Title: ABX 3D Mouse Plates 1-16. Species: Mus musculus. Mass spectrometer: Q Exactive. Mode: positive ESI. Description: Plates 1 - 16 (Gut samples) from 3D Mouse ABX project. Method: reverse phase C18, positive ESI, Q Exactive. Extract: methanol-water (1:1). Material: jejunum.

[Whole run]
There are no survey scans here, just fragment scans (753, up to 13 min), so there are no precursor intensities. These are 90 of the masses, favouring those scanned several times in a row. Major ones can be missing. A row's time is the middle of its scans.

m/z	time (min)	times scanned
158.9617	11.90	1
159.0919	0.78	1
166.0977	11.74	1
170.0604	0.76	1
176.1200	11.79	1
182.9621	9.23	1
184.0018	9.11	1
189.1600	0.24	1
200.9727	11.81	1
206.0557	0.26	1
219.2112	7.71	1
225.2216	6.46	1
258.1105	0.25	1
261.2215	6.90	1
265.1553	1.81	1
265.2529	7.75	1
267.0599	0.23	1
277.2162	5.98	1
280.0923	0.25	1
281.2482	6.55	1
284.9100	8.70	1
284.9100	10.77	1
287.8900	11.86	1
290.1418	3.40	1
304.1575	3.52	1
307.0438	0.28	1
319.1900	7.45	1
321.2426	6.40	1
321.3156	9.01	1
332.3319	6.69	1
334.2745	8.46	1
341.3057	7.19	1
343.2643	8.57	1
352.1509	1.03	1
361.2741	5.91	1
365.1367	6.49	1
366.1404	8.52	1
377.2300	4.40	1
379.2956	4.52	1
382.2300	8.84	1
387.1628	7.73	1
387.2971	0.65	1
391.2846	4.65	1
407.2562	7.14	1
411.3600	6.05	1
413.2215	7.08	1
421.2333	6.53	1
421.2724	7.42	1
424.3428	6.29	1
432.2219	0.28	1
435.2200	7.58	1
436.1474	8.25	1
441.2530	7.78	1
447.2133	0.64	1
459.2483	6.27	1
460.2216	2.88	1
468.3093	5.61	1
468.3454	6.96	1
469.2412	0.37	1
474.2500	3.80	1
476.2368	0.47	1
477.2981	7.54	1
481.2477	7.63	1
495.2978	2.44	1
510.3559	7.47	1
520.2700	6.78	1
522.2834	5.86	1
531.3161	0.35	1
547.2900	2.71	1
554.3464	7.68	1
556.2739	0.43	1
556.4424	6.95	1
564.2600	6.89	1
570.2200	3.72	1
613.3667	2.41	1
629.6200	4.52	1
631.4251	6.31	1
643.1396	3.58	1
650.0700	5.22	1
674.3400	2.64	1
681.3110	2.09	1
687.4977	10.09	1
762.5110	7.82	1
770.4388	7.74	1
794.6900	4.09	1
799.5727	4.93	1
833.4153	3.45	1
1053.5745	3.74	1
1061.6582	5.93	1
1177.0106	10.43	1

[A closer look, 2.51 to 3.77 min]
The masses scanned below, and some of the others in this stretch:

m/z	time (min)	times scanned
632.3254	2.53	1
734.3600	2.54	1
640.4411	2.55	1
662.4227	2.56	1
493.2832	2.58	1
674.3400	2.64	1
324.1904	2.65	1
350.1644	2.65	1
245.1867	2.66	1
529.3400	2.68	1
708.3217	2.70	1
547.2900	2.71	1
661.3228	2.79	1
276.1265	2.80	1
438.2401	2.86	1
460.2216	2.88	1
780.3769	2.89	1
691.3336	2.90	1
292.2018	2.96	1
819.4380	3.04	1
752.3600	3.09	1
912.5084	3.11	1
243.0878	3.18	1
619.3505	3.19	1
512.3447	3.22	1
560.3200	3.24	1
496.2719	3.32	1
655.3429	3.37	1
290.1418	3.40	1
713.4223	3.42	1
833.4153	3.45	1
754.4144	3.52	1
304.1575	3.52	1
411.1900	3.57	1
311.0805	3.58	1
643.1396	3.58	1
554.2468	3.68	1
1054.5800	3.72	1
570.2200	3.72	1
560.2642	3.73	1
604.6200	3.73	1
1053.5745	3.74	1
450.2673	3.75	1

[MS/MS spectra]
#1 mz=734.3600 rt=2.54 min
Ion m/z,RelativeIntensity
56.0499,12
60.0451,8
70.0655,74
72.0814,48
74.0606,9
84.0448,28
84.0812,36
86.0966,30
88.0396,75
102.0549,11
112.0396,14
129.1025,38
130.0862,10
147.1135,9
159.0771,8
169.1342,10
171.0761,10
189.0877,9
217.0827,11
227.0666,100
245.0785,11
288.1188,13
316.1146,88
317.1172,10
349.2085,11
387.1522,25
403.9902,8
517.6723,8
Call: Tentative composition C30H52N7O14+. This scan alone may not settle the call.
Assigned peaks:
56.0499 C3H6N+
60.0451 C2H6NO+
70.0655 C4H8N+
72.0814 C4H10N+
74.0606 C3H8NO+
84.0448 C4H6NO+
84.0812 C5H10N+
86.0966 C5H12N+
88.0396 C3H6NO2+
102.0549 C4H8NO2+
112.0396 C5H6NO2+
129.1025 C6H13N2O+
130.0862 C6H12NO2+
147.1135 C6H15N2O2+
159.0771 C6H11N2O3+
169.1342 C9H17N2O+
171.0761 C7H11N2O3+
189.0877 C7H13N2O4+
217.0827 C8H13N2O5+
227.0666 C9H11N2O5+
245.0785 C10H9N6O2+
288.1188 C11H18N3O6+
316.1146 C12H18N3O7+
349.2085 C14H29N4O6+

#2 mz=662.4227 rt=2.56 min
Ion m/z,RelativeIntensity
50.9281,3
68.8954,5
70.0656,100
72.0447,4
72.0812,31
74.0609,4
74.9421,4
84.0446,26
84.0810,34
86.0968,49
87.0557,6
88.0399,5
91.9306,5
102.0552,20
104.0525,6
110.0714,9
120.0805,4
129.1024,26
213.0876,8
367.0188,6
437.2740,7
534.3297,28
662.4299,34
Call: Tentative composition C31H57N7NaO7+.
Assigned peaks:
70.0656 C4H8N+
72.0447 C3H6NO+
72.0812 C4H10N+
74.0609 C3H8NO+
84.0446 C4H6NO+
84.0810 C5H10N+
86.0968 C5H12N+
87.0557 C3H7N2O+
88.0399 C3H6NO2+
102.0552 C4H8NO2+
110.0714 C5H8N3+
120.0805 C8H10N+
129.1024 C6H13N2O+
213.0876 C9H13N2O4+
662.4299 precursor

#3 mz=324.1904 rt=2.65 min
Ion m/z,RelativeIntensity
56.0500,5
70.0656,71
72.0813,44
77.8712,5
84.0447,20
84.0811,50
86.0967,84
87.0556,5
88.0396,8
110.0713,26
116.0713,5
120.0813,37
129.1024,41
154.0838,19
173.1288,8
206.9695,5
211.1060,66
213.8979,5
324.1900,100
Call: Likely formula C14H27N3O4 ([M+Na]+, ion C14H27N3NaO4+).
Assigned peaks:
56.0500 C3H6N+
70.0656 C4H8N+
72.0813 C4H10N+
84.0447 C4H6NO+
84.0811 C5H10N+
86.0967 C5H12N+
87.0556 C3H7N2O+
88.0396 C3H6NO2+
110.0713 C5H8N3+
116.0713 C5H10NO2+
120.0813 C8H10N+
129.1024 C6H13N2O+
154.0838 C6H13NNaO2+
173.1288 C8H17N2O2+
211.1060 C8H16N2NaO3+
324.1900 precursor

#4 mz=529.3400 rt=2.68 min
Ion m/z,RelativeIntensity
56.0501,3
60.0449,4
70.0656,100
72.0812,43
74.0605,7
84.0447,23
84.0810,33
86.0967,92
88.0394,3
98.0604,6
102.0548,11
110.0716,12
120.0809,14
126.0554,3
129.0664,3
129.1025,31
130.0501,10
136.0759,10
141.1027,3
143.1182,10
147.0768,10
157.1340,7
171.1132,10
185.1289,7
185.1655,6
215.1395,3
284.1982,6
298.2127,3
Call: Fragments with one fitting formula: 171.1132 C8H15N2O2+, 157.1340 C8H17N2O+, 147.0768 C5H11N2O3+, 143.1182 C7H15N2O+, 136.0759 C8H10NO+, 130.0501 C5H8NO3+, 129.1025 C6H13N2O+, 120.0809 C8H10N+, 110.0716 C5H8N3+, 102.0548 C4H8NO2+, 98.0604 C5H8NO+, 86.0967 C5H12N+, 84.0810 C5H10N+, 84.0447 C4H6NO+, 74.0605 C3H8NO+, 72.0812 C4H10N+, 70.0656 C4H8N+.

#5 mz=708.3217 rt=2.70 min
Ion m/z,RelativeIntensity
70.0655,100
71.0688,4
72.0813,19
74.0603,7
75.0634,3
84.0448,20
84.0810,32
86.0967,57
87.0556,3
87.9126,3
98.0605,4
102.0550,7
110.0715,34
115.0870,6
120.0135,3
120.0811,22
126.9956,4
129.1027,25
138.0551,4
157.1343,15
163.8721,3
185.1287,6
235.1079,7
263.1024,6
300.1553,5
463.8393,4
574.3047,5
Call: Fragments with one fitting formula: 157.1343 C8H17N2O+, 129.1027 C6H13N2O+, 120.0811 C8H10N+, 115.0870 C5H11N2O+, 110.0715 C5H8N3+, 102.0550 C4H8NO2+, 86.0967 C5H12N+, 84.0810 C5H10N+, 84.0448 C4H6NO+, 74.0603 C3H8NO+, 72.0813 C4H10N+, 70.0655 C4H8N+.

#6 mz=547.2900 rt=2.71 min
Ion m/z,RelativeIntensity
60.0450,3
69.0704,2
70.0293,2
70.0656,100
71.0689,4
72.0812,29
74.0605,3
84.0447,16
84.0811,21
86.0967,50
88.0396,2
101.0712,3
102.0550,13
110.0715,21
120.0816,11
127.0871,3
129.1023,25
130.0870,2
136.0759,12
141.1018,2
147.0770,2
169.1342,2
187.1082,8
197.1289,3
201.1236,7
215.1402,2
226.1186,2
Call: Tentative composition C26H39N6O7+.
Candidates for C26H38N6O7 [M+H]+, with the chance of each:
CC(NC(=O)C1CCCN1C(=O)C(NC(=O)C(CC(N)=O)NC(=O)C(N)Cc1ccccc1)C(C)C)C(=O)O (in silico), p=0.12
other, p=0.88
Assigned peaks:
70.0656 C4H8N+
72.0812 C4H10N+
84.0447 C4H6NO+
84.0811 C5H10N+
86.0967 C5H12N+
102.0550 C4H8NO2+
110.0715 C5H8N3+
120.0816 C8H10N+
129.1023 C6H13N2O+
136.0759 C8H10NO+
187.1082 C8H15N2O3+
201.1236 C9H17N2O3+

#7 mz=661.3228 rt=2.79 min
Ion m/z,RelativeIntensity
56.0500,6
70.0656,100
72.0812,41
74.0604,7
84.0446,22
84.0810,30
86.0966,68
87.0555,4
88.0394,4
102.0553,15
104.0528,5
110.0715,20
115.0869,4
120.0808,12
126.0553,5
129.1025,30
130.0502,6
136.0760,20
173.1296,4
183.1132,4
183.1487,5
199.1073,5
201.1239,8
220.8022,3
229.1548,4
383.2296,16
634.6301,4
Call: Tentative composition C31H45N6O10+. Another ion of the same compound would help confirm this.
Assigned peaks:
56.0500 C3H6N+
70.0656 C4H8N+
72.0812 C4H10N+
74.0604 C3H8NO+
84.0446 C4H6NO+
84.0810 C5H10N+
86.0966 C5H12N+
88.0394 C3H6NO2+
102.0553 C4H8NO2+
110.0715 C5H8N3+
120.0808 C8H10N+
126.0553 C6H8NO2+
129.1025 C6H13N2O+
130.0502 C5H8NO3+
136.0760 C8H10NO+
173.1296 C8H17N2O2+
199.1073 C9H15N2O3+
201.1239 C9H17N2O3+

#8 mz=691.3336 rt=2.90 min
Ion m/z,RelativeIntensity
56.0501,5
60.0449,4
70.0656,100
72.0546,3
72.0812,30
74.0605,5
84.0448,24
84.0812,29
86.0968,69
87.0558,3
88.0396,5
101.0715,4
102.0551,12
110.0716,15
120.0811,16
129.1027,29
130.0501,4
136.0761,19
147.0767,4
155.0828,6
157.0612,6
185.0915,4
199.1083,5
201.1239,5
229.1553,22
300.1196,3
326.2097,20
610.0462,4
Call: Likely formula C32H46N6O11 ([M+H]+, ion C32H47N6O11+). This scan alone may not settle the call.
Assigned peaks:
56.0501 C3H6N+
70.0656 C4H8N+
72.0812 C4H10N+
74.0605 C3H8NO+
84.0448 C4H6NO+
84.0812 C5H10N+
86.0968 C5H12N+
88.0396 C3H6NO2+
102.0551 C4H8NO2+
110.0716 C5H8N3+
120.0811 C8H10N+
129.1027 C6H13N2O+
130.0501 C5H8NO3+
136.0761 C8H10NO+
147.0767 C5H11N2O3+
155.0828 C7H11N2O2+
157.0612 C6H9N2O3+
199.1083 C9H15N2O3+
201.1239 C9H17N2O3+
229.1553 C11H21N2O3+

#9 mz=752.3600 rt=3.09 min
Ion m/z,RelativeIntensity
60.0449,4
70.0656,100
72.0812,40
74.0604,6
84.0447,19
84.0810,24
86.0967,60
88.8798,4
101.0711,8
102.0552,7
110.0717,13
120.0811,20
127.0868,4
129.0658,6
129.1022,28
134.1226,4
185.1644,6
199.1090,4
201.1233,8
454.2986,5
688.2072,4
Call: Fragments with one fitting formula: 129.1022 C6H13N2O+, 129.0658 C5H9N2O2+, 120.0811 C8H10N+, 110.0717 C5H8N3+, 102.0552 C4H8NO2+, 101.0711 C4H9N2O+, 86.0967 C5H12N+, 84.0810 C5H10N+, 84.0447 C4H6NO+, 74.0604 C3H8NO+, 72.0812 C4H10N+, 70.0656 C4H8N+.

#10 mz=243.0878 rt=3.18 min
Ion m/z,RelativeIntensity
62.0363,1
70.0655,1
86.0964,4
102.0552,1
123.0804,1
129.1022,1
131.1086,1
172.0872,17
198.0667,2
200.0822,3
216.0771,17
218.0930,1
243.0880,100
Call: Best structure, with high confidence: lumichrome, Cc1cc2nc3[nH]c(=O)[nH]c(=O)c3nc2cc1C (C12H10N4O2, [M+H]+). Likely class: Pteridines and derivatives.
Candidates for C12H10N4O2 [M+H]+, with the chance of each:
lumichrome, Cc1cc2nc3[nH]c(=O)[nH]c(=O)c3nc2cc1C, p=0.93
other, p=0.07
Assigned peaks:
172.0872 C10H10N3+
198.0667 C11H8N3O+
200.0822 C11H10N3O+
216.0771 C11H10N3O2+
243.0880 precursor

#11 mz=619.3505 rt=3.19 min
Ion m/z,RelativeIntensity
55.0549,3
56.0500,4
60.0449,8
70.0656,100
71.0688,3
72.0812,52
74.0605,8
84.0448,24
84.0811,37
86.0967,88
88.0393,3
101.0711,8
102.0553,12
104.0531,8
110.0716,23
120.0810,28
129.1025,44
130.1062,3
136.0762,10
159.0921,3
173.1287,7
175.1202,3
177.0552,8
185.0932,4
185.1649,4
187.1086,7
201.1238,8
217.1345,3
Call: Fragments with one fitting formula: 173.1287 C8H17N2O2+, 136.0762 C8H10NO+, 129.1025 C6H13N2O+, 120.0810 C8H10N+, 110.0716 C5H8N3+, 102.0553 C4H8NO2+, 101.0711 C4H9N2O+, 86.0967 C5H12N+, 84.0811 C5H10N+, 84.0448 C4H6NO+, 74.0605 C3H8NO+, 72.0812 C4H10N+, 70.0656 C4H8N+, 60.0449 C2H6NO+.

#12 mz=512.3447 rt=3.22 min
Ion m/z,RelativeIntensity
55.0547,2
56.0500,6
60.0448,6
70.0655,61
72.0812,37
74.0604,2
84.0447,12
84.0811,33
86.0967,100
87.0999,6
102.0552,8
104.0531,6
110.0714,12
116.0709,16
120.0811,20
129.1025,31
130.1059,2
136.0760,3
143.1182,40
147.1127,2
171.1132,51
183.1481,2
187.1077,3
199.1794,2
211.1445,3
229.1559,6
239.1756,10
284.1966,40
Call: Likely formula C25H45N5O6 ([M+H]+, ion C25H46N5O6+).
Assigned peaks:
56.0500 C3H6N+
60.0448 C2H6NO+
70.0655 C4H8N+
72.0812 C4H10N+
84.0447 C4H6NO+
84.0811 C5H10N+
86.0967 C5H12N+
102.0552 C4H8NO2+
110.0714 C5H8N3+
116.0709 C5H10NO2+
120.0811 C8H10N+
129.1025 C6H13N2O+
143.1182 C7H15N2O+
171.1132 C8H15N2O2+
229.1559 C11H21N2O3+
239.1756 C13H23N2O2+
284.1966 C14H26N3O3+

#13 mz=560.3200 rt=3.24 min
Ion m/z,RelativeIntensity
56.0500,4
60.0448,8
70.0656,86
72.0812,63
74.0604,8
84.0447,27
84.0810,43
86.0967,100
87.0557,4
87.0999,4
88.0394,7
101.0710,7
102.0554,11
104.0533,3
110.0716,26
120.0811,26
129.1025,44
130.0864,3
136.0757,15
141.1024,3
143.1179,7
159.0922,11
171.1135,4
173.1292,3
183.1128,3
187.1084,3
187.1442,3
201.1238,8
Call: Fragments with one fitting formula: 159.0922 C10H11N2+, 129.1025 C6H13N2O+, 120.0811 C8H10N+, 110.0716 C5H8N3+, 102.0554 C4H8NO2+, 101.0710 C4H9N2O+, 88.0394 C3H6NO2+, 86.0967 C5H12N+, 84.0810 C5H10N+, 84.0447 C4H6NO+, 74.0604 C3H8NO+, 72.0812 C4H10N+, 70.0656 C4H8N+, 60.0448 C2H6NO+.

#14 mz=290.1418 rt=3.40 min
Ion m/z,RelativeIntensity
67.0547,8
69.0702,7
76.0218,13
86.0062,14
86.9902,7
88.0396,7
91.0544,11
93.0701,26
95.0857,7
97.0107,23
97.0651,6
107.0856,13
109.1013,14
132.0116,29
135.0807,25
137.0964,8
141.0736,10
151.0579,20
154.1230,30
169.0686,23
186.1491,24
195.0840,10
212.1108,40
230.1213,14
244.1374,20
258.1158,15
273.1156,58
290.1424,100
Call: Likely formula C13H23NO4S ([M+H]+, ion C13H24NO4S+). Likely class: Carboxylic acids and derivatives.
Candidates for C13H23NO4S [M+H]+, with the chance of each:
COC(=O)CCCCCCCC1NC(C(=O)O)CS1 (in silico), p=0.19
other, p=0.81
Assigned peaks:
67.0547 C5H7+
69.0702 C5H9+
76.0218 C2H6NS+
86.0062 C3H4NS+
86.9902 C3H3OS+
88.0396 C3H6NO2+
91.0544 C7H7+
93.0701 C7H9+
95.0857 C7H11+
97.0107 C5H5S+
97.0651 C6H9O+
107.0856 C8H11+
109.1013 C8H13+
132.0116 C4H6NO2S+
135.0807 C9H11O+
137.0964 C9H13O+
141.0736 C8H13S+
151.0579 C9H11S+
154.1230 C9H16NO+
169.0686 C9H13OS+
186.1491 C10H20NO2+
195.0840 C11H15OS+
212.1108 C11H18NOS+
230.1213 C11H20NO2S+
244.1374 C12H22NO2S+
258.1158 C12H20NO3S+
273.1156 C13H21O4S+
290.1424 precursor

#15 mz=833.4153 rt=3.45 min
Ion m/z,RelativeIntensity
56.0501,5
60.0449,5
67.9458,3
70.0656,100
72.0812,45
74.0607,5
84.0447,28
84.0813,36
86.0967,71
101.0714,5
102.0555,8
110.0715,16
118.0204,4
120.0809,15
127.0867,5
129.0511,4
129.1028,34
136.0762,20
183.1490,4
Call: Fragments with one fitting formula: 136.0762 C8H10NO+, 129.1028 C6H13N2O+, 127.0867 C6H11N2O+, 120.0809 C8H10N+, 110.0715 C5H8N3+, 102.0555 C4H8NO2+, 101.0714 C4H9N2O+, 86.0967 C5H12N+, 84.0813 C5H10N+, 84.0447 C4H6NO+, 74.0607 C3H8NO+, 72.0812 C4H10N+, 70.0656 C4H8N+, 56.0501 C3H6N+.

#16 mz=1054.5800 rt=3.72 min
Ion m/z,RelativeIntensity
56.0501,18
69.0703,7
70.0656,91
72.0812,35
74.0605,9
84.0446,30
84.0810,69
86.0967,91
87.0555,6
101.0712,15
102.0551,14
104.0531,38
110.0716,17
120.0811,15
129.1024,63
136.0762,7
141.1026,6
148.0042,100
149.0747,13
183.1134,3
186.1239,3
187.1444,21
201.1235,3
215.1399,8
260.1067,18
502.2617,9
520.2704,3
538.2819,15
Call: The ion is C52H90N2NaO14S2+. The selected precursor is its M+1 isotope peak.

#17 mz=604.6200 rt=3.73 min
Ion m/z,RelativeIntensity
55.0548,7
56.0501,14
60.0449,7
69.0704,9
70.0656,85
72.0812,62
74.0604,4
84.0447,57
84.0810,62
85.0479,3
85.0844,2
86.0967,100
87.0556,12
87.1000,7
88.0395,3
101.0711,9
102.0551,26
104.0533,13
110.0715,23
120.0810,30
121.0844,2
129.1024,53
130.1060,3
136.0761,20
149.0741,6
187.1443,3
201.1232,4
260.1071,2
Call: Fragments with one fitting formula: 136.0761 C8H10NO+, 129.1024 C6H13N2O+, 120.0810 C8H10N+, 110.0715 C5H8N3+, 102.0551 C4H8NO2+, 101.0711 C4H9N2O+, 87.0556 C3H7N2O+, 86.0967 C5H12N+, 84.0810 C5H10N+, 84.0447 C4H6NO+, 72.0812 C4H10N+, 70.0656 C4H8N+, 69.0704 C5H9+, 60.0449 C2H6NO+, 56.0501 C3H6N+, 55.0548 C4H7+.

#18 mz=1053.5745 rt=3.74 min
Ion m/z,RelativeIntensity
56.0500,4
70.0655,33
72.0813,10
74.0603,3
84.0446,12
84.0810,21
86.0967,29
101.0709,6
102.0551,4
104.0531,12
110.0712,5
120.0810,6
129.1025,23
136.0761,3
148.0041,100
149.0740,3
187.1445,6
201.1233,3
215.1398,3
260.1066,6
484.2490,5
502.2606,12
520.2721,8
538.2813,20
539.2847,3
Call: The ion is C52H90N2NaO14S2+. Likely class: Steroids and steroid derivatives.
Candidates for C26H45NO7S [2M+Na]+, with the chance of each:
taurohyocholic acid, CC(CCC(=O)NCCS(=O)(=O)O)C1CCC2C3C(O)C(O)C4CC(O)CCC4(C)C3CCC12C, p=0.13
Taurocholic acid, CC(CCC(=O)NCCS(=O)(=O)O)C1CCC2C3C(O)CC4CC(O)CCC4(C)C3CC(O)C12C, p=0.07
other, p=0.80
Assigned peaks:
56.0500 C3H6N+
70.0655 C4H8N+
72.0813 C4H10N+
84.0446 C4H6NO+
84.0810 C5H10N+
86.0967 C5H12N+
101.0709 C4H9N2O+
102.0551 C4H8NO2+
104.0531 C4H10NS+
120.0810 C8H10N+
129.1025 C6H13N2O+
187.1445 C9H19N2O2+
260.1066 C18H14NO+

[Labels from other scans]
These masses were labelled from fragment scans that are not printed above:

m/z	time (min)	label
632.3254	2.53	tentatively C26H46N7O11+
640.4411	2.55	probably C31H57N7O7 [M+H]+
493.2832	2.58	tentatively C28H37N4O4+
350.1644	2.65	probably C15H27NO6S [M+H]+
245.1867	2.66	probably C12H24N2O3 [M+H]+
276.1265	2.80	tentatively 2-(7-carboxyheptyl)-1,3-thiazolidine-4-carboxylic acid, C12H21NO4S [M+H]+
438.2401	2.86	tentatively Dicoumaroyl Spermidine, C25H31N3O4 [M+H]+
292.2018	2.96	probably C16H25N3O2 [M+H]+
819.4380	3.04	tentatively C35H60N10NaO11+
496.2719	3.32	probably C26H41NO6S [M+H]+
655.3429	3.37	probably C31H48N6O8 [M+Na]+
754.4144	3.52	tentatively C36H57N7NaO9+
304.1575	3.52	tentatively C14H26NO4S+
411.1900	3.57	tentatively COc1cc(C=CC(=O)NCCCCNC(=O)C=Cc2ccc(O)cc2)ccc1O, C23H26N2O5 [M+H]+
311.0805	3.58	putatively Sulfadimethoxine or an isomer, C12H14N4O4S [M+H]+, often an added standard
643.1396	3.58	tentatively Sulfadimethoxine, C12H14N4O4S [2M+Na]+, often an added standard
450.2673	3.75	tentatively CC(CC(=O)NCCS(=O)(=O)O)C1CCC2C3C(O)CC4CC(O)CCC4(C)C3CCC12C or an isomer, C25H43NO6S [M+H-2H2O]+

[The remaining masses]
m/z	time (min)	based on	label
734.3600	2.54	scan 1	tentatively C30H52N7O14+
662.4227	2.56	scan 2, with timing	probably [M+Na]+ of the molecule that gives 640.4411 (C31H57N7O7)
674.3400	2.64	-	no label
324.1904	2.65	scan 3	probably C14H27N3O4 [M+Na]+
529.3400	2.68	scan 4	no label
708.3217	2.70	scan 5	no label
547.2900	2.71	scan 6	tentatively C26H39N6O7+
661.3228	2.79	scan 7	tentatively C31H45N6O10+
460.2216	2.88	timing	probably [M+Na]+ of the molecule that gives 438.2401 (tentatively Dicoumaroyl Spermidine)
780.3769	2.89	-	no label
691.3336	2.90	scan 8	probably C32H46N6O11 [M+H]+
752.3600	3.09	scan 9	no label
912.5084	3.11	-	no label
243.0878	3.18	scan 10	lumichrome, C12H10N4O2 [M+H]+
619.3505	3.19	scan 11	no label
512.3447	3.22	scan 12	probably C25H45N5O6 [M+H]+
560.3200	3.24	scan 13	no label
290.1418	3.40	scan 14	probably C13H23NO4S [M+H]+
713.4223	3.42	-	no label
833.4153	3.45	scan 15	no label
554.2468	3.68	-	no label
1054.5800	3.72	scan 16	perhaps an isotope peak of C52H90N2NaO14S2+
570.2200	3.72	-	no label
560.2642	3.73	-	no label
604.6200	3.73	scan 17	no label
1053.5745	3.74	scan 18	C52H90N2NaO14S2+

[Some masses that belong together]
- At 2.55 min, 2 masses probably come from one molecule, C31H57N7O7: 640.4411 [M+H]+ and 662.4227 [M+Na]+.
- At 2.86 min, 2 masses probably come from one molecule, tentatively Dicoumaroyl Spermidine (C25H31N3O4): 438.2401 [M+H]+ and 460.2216 [M+Na]+.